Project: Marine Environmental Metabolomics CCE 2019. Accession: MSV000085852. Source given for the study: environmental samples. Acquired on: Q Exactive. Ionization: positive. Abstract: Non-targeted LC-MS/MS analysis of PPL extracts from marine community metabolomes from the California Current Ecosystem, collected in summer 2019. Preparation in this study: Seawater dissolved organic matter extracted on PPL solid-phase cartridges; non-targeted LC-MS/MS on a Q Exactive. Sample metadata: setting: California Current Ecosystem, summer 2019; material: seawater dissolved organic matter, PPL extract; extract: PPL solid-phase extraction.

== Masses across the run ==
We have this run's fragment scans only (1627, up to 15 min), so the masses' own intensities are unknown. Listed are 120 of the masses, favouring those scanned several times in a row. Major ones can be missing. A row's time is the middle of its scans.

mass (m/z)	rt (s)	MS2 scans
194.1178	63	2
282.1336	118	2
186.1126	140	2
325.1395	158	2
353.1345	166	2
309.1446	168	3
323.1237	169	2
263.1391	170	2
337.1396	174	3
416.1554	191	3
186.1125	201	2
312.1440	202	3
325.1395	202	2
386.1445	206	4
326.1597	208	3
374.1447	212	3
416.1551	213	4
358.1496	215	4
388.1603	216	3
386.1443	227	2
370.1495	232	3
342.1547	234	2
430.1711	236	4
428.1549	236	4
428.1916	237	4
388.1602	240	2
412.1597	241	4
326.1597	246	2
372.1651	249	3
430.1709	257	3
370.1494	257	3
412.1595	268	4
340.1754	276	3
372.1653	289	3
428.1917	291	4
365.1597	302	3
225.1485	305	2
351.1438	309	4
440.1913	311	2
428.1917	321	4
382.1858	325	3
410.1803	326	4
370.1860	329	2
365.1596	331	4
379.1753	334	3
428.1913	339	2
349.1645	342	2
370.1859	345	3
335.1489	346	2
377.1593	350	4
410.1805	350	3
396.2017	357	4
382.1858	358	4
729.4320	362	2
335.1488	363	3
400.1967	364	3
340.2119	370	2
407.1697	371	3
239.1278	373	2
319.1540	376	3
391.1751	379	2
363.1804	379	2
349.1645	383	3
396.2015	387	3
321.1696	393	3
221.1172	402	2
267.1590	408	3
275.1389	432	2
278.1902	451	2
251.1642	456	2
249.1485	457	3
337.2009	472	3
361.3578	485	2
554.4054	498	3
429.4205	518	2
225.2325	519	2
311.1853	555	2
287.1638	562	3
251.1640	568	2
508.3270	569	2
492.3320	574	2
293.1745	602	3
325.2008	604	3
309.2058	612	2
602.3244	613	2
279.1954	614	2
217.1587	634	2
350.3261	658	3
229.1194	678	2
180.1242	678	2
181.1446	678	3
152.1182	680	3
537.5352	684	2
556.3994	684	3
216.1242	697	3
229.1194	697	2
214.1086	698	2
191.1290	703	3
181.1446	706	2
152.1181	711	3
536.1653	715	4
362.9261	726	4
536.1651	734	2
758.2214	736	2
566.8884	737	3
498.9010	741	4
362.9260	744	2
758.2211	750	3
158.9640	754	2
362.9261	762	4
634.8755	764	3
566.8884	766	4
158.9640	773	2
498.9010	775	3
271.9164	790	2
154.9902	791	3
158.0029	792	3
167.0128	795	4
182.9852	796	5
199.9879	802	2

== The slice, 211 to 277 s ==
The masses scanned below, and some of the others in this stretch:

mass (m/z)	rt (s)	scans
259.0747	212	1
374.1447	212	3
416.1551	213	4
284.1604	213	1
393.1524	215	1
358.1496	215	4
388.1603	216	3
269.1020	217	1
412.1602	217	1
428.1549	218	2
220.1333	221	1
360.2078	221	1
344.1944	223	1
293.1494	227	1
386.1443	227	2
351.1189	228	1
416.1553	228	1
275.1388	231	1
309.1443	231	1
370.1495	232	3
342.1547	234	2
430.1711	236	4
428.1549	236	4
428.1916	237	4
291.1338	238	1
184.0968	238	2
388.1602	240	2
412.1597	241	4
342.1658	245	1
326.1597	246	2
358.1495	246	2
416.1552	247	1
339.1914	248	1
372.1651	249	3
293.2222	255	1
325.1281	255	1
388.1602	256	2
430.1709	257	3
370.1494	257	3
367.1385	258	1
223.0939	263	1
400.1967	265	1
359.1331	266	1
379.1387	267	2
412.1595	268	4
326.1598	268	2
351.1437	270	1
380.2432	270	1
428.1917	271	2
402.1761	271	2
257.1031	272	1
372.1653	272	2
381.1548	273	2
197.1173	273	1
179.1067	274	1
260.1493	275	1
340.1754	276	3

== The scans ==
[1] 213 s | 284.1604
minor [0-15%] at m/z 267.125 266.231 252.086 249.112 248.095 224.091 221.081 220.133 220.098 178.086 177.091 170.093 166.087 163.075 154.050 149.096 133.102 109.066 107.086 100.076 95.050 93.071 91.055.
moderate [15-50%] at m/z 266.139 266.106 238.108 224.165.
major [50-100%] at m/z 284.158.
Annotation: Low-mass fragments fit 170.093 C7H12N3O2+, 166.087 C9H12NO2+, 154.050 C7H8NO3+, 109.066 C7H9O+, 107.086 C8H11+, 100.076 C5H10NO+, 95.050 C6H7O+, 93.071 C7H9+, 91.055 C7H7+.

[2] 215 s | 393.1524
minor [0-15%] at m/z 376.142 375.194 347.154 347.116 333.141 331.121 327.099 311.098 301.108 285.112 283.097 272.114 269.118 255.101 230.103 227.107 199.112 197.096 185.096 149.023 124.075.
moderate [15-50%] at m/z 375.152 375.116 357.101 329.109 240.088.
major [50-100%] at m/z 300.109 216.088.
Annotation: No confident match or formula.

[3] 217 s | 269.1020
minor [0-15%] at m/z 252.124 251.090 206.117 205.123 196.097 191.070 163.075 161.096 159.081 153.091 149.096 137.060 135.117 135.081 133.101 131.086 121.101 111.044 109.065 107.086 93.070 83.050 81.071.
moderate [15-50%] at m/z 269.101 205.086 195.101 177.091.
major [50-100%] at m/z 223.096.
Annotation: C13H17O6+; most likely C13H16O6 as [M+H]+. No structure assigned.
Peaks: m/z 269.101 C13H17O6+ precursor; m/z 223.096 C12H15O4+ loss of CH2O2; m/z 205.086 C12H13O3+ loss of CH2O2 + H2O; m/z 195.101 C11H15O3+ loss of C2H2O3; m/z 191.070 C11H11O3+ loss of C2H6O3; m/z 177.091 C11H13O2+ loss of C2H4O4; m/z 161.096 C11H13O+; m/z 159.081 C11H11O+; m/z 153.091 C9H13O2+; m/z 149.096 C10H13O+; m/z 137.060 C8H9O2+; m/z 135.081 C9H11O+; m/z 133.101 C10H13+; m/z 111.044 C6H7O2+; m/z 109.065 C7H9O+; m/z 93.070 C7H9+; m/z 83.050 C5H7O+

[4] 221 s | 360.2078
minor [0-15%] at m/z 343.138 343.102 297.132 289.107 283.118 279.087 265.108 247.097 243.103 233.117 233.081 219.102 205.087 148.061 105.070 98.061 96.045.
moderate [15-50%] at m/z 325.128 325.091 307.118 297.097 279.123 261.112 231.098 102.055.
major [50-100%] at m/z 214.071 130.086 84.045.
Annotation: Low-mass fragments fit 130.086 C6H12NO2+, 105.070 C8H9+, 102.055 C4H8NO2+, 98.061 C5H8NO+, 96.045 C5H6NO+, 84.045 C4H6NO+.

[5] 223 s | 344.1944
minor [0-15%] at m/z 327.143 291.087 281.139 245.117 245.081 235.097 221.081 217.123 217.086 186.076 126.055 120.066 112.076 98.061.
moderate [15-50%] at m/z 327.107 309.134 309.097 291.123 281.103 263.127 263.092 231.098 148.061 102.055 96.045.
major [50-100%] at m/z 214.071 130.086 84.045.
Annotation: Low-mass fragments fit 130.086 C6H12NO2+, 126.055 C6H8NO2+, 120.066 C4H10NO3+, 112.076 C6H10NO+, 102.055 C4H8NO2+, 98.061 C5H8NO+, 96.045 C5H6NO+, 84.045 C4H6NO+.

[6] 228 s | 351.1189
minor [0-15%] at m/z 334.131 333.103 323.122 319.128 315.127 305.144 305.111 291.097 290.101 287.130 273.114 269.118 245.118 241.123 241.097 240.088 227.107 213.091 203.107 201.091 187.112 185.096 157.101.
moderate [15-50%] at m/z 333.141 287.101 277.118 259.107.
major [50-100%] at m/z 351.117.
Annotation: Low-mass fragments fit 157.101 C12H13+.

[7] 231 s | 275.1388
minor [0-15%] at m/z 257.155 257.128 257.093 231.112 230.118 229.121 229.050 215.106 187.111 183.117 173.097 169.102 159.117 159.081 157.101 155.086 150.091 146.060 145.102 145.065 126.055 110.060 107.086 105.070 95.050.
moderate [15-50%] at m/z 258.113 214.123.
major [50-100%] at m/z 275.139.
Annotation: Ion formula probably C15H19N2O3+. Another ion of the same compound would help confirm this.
Peaks: m/z 275.139 C15H19N2O3+ precursor; m/z 258.113 C15H16NO3+ loss of NH3; m/z 257.128 C15H17N2O2+ loss of H2O; m/z 230.118 C14H16NO2+ loss of CH3NO; m/z 215.106 C14H15O2+ loss of CH4N2O; m/z 214.123 C14H16NO+ loss of CH3NO2; m/z 183.117 C14H15+ loss of CH4N2O3; m/z 173.097 C12H13O+; m/z 169.102 C13H13+; m/z 159.117 C12H15+; m/z 159.081 C11H11O+; m/z 157.101 C12H13+; m/z 155.086 C12H11+; m/z 150.091 C9H12NO+; m/z 146.060 C9H8NO+; m/z 145.102 C11H13+; m/z 145.065 C10H9O+; m/z 126.055 C6H8NO2+; m/z 110.060 C6H8NO+; m/z 107.086 C8H11+; m/z 105.070 C8H9+; m/z 95.050 C6H7O+

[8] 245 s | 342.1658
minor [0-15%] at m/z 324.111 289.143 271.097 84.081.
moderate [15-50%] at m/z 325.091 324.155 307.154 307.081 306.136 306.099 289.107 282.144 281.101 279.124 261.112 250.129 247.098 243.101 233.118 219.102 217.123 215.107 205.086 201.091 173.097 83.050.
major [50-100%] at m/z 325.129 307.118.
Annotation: Formula candidates: C15H24N3O6+ 0.81. Top candidate: [M+H]+ of C15H23N3O6. If C15H24N3O6+: peaks explained: 250.129 C10H20NO6+, 247.098 C14H15O4+, 233.118 C14H17O3+, 219.102 C13H15O3+, 217.123 C14H17O2+, 215.107 C14H15O2+, 205.086 C12H13O3+, 201.091 C13H13O2+, 173.097 C12H13O+, 84.081 C5H10N+, 83.050 C5H7O+.

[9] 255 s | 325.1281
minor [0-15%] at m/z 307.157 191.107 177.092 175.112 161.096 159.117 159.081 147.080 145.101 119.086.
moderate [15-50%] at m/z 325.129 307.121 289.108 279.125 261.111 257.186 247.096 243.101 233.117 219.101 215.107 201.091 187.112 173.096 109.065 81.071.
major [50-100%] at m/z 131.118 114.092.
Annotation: C16H21O7+; most likely C16H20O7 as [M+H]+. No structure assigned.

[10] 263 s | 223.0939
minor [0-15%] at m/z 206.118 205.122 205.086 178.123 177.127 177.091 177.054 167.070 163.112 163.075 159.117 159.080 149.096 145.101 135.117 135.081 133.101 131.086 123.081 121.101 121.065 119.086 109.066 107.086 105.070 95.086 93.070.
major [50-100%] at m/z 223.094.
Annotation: Ion formula probably C10H16NaO4+.
Peaks: m/z 223.094 C10H16NaO4+ precursor; m/z 167.070 C9H11O3+; m/z 163.075 C10H11O2+; m/z 149.096 C10H13O+; m/z 135.081 C9H11O+; m/z 131.086 C10H11+; m/z 123.081 C8H11O+; m/z 121.101 C9H13+; m/z 121.065 C8H9O+; m/z 119.086 C9H11+; m/z 109.066 C7H9O+; m/z 107.086 C8H11+; m/z 105.070 C8H9+; m/z 95.086 C7H11+; m/z 93.070 C7H9+

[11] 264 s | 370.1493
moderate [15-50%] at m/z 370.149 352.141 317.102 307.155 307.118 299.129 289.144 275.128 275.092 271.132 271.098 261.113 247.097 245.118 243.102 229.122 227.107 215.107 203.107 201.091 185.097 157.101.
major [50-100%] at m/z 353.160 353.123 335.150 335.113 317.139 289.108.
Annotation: C17H24NO8+; most likely C17H20O8 as [M+NH4]+. No structure assigned.
Peaks: m/z 370.149 C17H24NO8+ precursor; m/z 353.123 C17H21O8+ loss of NH3; m/z 352.141 C17H22NO7+ loss of H2O; m/z 335.113 C17H19O7+ loss of H2O + NH3; m/z 317.102 C17H17O6+ loss of 2 H2O + NH3; m/z 307.118 C16H19O6+ loss of CH5NO2; m/z 289.108 C16H17O5+; m/z 275.128 C16H19O4+ loss of CH5NO4; m/z 275.092 C15H15O5+; m/z 271.098 C16H15O4+; m/z 261.113 C15H17O4+; m/z 247.097 C14H15O4+; m/z 245.118 C15H17O3+; m/z 243.102 C15H15O3+; m/z 229.122 C15H17O2+; m/z 227.107 C15H15O2+; m/z 215.107 C14H15O2+; m/z 203.107 C13H15O2+; m/z 201.091 C13H13O2+; m/z 185.097 C13H13O+; m/z 157.101 C12H13+

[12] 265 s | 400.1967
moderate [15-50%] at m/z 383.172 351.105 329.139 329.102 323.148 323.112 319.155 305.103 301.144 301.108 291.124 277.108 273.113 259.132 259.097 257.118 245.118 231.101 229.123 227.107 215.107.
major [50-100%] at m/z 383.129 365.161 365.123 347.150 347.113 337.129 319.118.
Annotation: C19H30NO8+; most likely C19H26O8 as [M+NH4]+. No structure assigned.
Peaks: m/z 383.172 C19H27O8+ loss of NH3; m/z 365.161 C19H25O7+ loss of H2O + NH3; m/z 347.150 C19H23O6+ loss of 2 H2O + NH3; m/z 337.129 C17H21O7+; m/z 329.139 C19H21O5+; m/z 319.155 C18H23O5+; m/z 319.118 C17H19O6+; m/z 305.103 C16H17O6+; m/z 301.144 C18H21O4+; m/z 301.108 C17H17O5+; m/z 291.124 C16H19O5+; m/z 273.113 C16H17O4+; m/z 257.118 C16H17O3+; m/z 215.107 C14H15O2+

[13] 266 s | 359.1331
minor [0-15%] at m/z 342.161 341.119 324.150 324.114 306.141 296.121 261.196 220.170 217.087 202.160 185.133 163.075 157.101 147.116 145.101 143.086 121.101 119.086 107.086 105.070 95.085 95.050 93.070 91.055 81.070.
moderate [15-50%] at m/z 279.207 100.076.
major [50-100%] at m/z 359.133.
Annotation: Low-mass fragments fit 145.101 C11H13+, 143.086 C11H11+, 121.101 C9H13+, 119.086 C9H11+, 107.086 C8H11+, 105.070 C8H9+, 100.076 C5H10NO+, 95.085 C7H11+, 95.050 C6H7O+, 93.070 C7H9+, 91.055 C7H7+, 81.070 C6H9+. Formula candidates: C16H28BrN2O2+ 0.12.

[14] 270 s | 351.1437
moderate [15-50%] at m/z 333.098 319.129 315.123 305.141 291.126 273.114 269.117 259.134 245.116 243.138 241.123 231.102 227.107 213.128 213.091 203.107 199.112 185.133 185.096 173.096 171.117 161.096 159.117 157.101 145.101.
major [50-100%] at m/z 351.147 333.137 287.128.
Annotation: C18H23O7+; most likely C18H22O7 as [M+H]+. No structure assigned.
Peaks: m/z 351.147 C18H23O7+ precursor; m/z 315.123 C18H19O5+ loss of 2 H2O; m/z 287.128 C17H19O4+ loss of CH2O2 + H2O; m/z 259.134 C16H19O3+ loss of C2H4O4; m/z 243.138 C16H19O2+; m/z 241.123 C16H17O2+; m/z 231.102 C14H15O3+; m/z 227.107 C15H15O2+; m/z 213.128 C15H17O+; m/z 213.091 C14H13O2+; m/z 203.107 C13H15O2+; m/z 199.112 C14H15O+; m/z 185.133 C14H17+; m/z 185.096 C13H13O+; m/z 173.096 C12H13O+; m/z 171.117 C13H15+; m/z 161.096 C11H13O+; m/z 159.117 C12H15+; m/z 157.101 C12H13+; m/z 145.101 C11H13+

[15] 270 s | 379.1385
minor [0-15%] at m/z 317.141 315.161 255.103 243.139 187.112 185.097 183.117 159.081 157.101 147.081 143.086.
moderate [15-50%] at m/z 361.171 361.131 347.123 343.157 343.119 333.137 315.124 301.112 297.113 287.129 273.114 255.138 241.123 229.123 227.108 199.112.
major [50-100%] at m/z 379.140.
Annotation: The ion is C19H23O8+.
Peaks: m/z 379.140 C19H23O8+ precursor; m/z 343.119 C19H19O6+ loss of 2 H2O; m/z 315.124 C18H19O5+ loss of CH2O2 + H2O; m/z 297.113 C18H17O4+; m/z 287.129 C17H19O4+ loss of C2H4O4; m/z 273.114 C16H17O4+; m/z 255.138 C17H19O2+; m/z 255.103 C16H15O3+; m/z 243.139 C16H19O2+; m/z 241.123 C16H17O2+; m/z 229.123 C15H17O2+; m/z 227.108 C15H15O2+; m/z 199.112 C14H15O+; m/z 187.112 C13H15O+; m/z 185.097 C13H13O+; m/z 183.117 C14H15+; m/z 159.081 C11H11O+; m/z 157.101 C12H13+; m/z 147.081 C10H11O+; m/z 143.086 C11H11+

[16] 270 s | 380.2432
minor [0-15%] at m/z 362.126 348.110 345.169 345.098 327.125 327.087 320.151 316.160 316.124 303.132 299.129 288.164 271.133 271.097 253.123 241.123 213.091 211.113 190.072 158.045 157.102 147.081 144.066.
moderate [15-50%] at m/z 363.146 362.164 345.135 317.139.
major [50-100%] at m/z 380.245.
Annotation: Low-mass fragments fit 158.045 C6H8NO4+, 157.102 C12H13+, 144.066 C6H10NO3+.

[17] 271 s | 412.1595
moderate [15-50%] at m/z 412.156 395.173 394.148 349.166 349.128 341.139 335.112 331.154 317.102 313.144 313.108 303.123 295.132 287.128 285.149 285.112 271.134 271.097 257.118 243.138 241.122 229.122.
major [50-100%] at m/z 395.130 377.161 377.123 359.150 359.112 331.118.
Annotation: C19H26NO9+; most likely C19H22O9 as [M+NH4]+. No structure assigned.

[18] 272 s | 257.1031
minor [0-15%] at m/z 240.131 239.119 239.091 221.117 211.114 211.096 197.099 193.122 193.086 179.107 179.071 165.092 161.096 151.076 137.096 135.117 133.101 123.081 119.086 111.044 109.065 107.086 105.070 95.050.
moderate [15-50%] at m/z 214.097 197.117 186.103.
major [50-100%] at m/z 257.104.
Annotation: Ion formula probably C13H13N4O2+.

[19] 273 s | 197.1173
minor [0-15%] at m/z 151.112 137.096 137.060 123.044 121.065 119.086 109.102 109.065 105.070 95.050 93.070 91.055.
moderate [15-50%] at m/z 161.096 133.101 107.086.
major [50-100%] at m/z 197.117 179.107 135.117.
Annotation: Putatively Loliolide (C11H16O3, [M+H]+): CC1(C)CC(O)CC2(C)OC(=O)C=C12 A positional isomer or stereoisomer could give the same spectrum. Compound class: Organoheterocyclic compounds > Benzofurans.
Peaks: m/z 197.117 C11H17O3+ precursor; m/z 179.107 C11H15O2+ loss of H2O; m/z 161.096 C11H13O+ loss of 2 H2O; m/z 151.112 C10H15O+ loss of CH2O2; m/z 137.096 C9H13O+ loss of C2H4O2; m/z 137.060 C8H9O2+ loss of C3H8O; m/z 135.117 C10H15+ loss of CH2O3; m/z 133.101 C10H13+ loss of CH2O2 + H2O; m/z 123.044 C7H7O2+ loss of C4H10O; m/z 121.065 C8H9O+ loss of C3H8O2; m/z 119.086 C9H11+ loss of C2H6O3; m/z 109.102 C8H13+ loss of C3H4O3; m/z 109.065 C7H9O+ loss of C4H8O2; m/z 107.086 C8H11+ loss of C3H6O3; m/z 105.070 C8H9+ loss of C3H8O3; m/z 95.050 C6H7O+; m/z 93.070 C7H9+; m/z 91.055 C7H7+

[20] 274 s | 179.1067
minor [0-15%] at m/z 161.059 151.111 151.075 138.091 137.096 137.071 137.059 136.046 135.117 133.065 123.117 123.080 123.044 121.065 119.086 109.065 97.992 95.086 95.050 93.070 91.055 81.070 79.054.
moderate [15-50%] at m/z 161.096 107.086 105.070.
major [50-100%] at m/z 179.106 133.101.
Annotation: Appears at about the same time as scan 19, and together they fit one molecule, C11H16O3, as [M+H]+ there and [M+H-H2O]+ here. The ion is then C11H15O2+.
Structure candidates, most likely first: Loliolide, CC1(C)CC(O)CC2(C)OC(=O)C=C12 as [M+H-H2O]+ 19%; 4a,7-dimethyl-6,8a-dihydro-5H-chromen-2-one, CC1=CC2OC(=O)C=CC2(C)CC1 as [M+H]+ 4%; other 77%
Peaks: m/z 179.106 C11H15O2+ precursor; m/z 161.096 C11H13O+ loss of H2O; m/z 151.111 C10H15O+ loss of CO; m/z 137.096 C9H13O+ loss of C2H2O; m/z 135.117 C10H15+ loss of CO2; m/z 133.101 C10H13+ loss of CH2O2; m/z 133.065 C9H9O+ loss of C2H6O; m/z 123.117 C9H15+ loss of C2O2; m/z 123.080 C8H11O+ loss of C3H4O; m/z 123.044 C7H7O2+ loss of C4H8; m/z 121.065 C8H9O+ loss of C3H6O; m/z 119.086 C9H11+ loss of C2H4O2; m/z 109.065 C7H9O+ loss of C4H6O; m/z 107.086 C8H11+ loss of C3H4O2; m/z 105.070 C8H9+ loss of C3H6O2; m/z 95.086 C7H11+ loss of C4H4O2; m/z 95.050 C6H7O+ loss of C5H8O; m/z 93.070 C7H9+ loss of C4H6O2; m/z 91.055 C7H7+ loss of C4H8O2; m/z 81.070 C6H9+ loss of C5H6O2; m/z 79.054 C6H7+

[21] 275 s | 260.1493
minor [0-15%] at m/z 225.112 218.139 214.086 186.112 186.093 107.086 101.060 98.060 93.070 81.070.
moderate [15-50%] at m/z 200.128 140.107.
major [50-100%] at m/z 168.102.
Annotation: C12H22NO5+; most likely C12H21NO5 as [M+H]+. No structure assigned.
Peaks: m/z 200.128 C10H18NO3+ loss of C2H4O2; m/z 186.112 C9H16NO3+ loss of C3H6O2; m/z 168.102 C9H14NO2+ loss of C3H8O3; m/z 140.107 C8H14NO+; m/z 98.060 C5H8NO+

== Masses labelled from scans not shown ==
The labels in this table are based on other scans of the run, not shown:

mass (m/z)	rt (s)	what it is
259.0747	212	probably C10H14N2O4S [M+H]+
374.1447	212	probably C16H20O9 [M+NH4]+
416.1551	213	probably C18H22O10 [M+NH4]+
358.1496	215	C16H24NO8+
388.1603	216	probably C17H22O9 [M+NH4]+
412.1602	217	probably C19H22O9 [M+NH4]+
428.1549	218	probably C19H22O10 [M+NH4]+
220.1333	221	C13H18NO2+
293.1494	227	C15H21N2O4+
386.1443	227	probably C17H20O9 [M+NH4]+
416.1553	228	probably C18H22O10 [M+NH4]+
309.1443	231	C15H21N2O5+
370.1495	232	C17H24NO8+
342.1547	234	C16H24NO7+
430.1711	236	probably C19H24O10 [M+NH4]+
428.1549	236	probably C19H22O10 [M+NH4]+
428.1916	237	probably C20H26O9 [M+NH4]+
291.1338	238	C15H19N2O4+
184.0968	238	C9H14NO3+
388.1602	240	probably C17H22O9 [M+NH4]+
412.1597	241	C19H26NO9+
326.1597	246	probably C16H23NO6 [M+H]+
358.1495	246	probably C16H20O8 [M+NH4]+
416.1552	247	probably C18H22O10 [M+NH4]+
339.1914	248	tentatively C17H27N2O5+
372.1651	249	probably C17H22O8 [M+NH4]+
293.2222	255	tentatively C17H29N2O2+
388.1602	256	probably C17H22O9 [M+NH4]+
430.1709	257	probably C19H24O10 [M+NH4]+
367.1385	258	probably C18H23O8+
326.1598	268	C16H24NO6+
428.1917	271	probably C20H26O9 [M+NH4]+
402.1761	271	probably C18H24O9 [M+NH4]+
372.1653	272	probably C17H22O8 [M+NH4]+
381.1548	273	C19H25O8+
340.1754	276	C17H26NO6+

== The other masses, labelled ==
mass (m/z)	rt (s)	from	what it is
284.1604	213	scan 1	unknown
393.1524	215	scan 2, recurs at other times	unknown (perhaps background, or a peak's tail)
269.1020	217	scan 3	probably C13H16O6 [M+H]+
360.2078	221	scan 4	unknown
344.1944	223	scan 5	unknown
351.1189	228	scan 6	unknown
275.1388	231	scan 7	tentatively C15H19N2O3+
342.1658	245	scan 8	unknown
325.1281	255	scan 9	probably C16H20O7 [M+H]+
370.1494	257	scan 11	probably C17H20O8 [M+NH4]+
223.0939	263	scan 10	tentatively C10H16NaO4+
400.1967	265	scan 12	probably C19H26O8 [M+NH4]+
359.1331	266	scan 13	unknown
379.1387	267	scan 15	C19H23O8+
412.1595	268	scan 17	probably C19H22O9 [M+NH4]+
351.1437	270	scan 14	probably C18H22O7 [M+H]+
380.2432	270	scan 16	unknown
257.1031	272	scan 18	tentatively C13H13N4O2+
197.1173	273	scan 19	putatively Loliolide, C11H16O3 [M+H]+
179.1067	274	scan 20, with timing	probably [M+H-H2O]+ of the molecule that gives 197.1173 (putatively Loliolide)
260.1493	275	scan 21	probably C12H21NO5 [M+H]+

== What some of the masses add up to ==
- At 273 s, 2 masses probably come from one molecule, putatively Loliolide (C11H16O3): 197.1173 [M+H]+ and 179.1067 [M+H-H2O]+.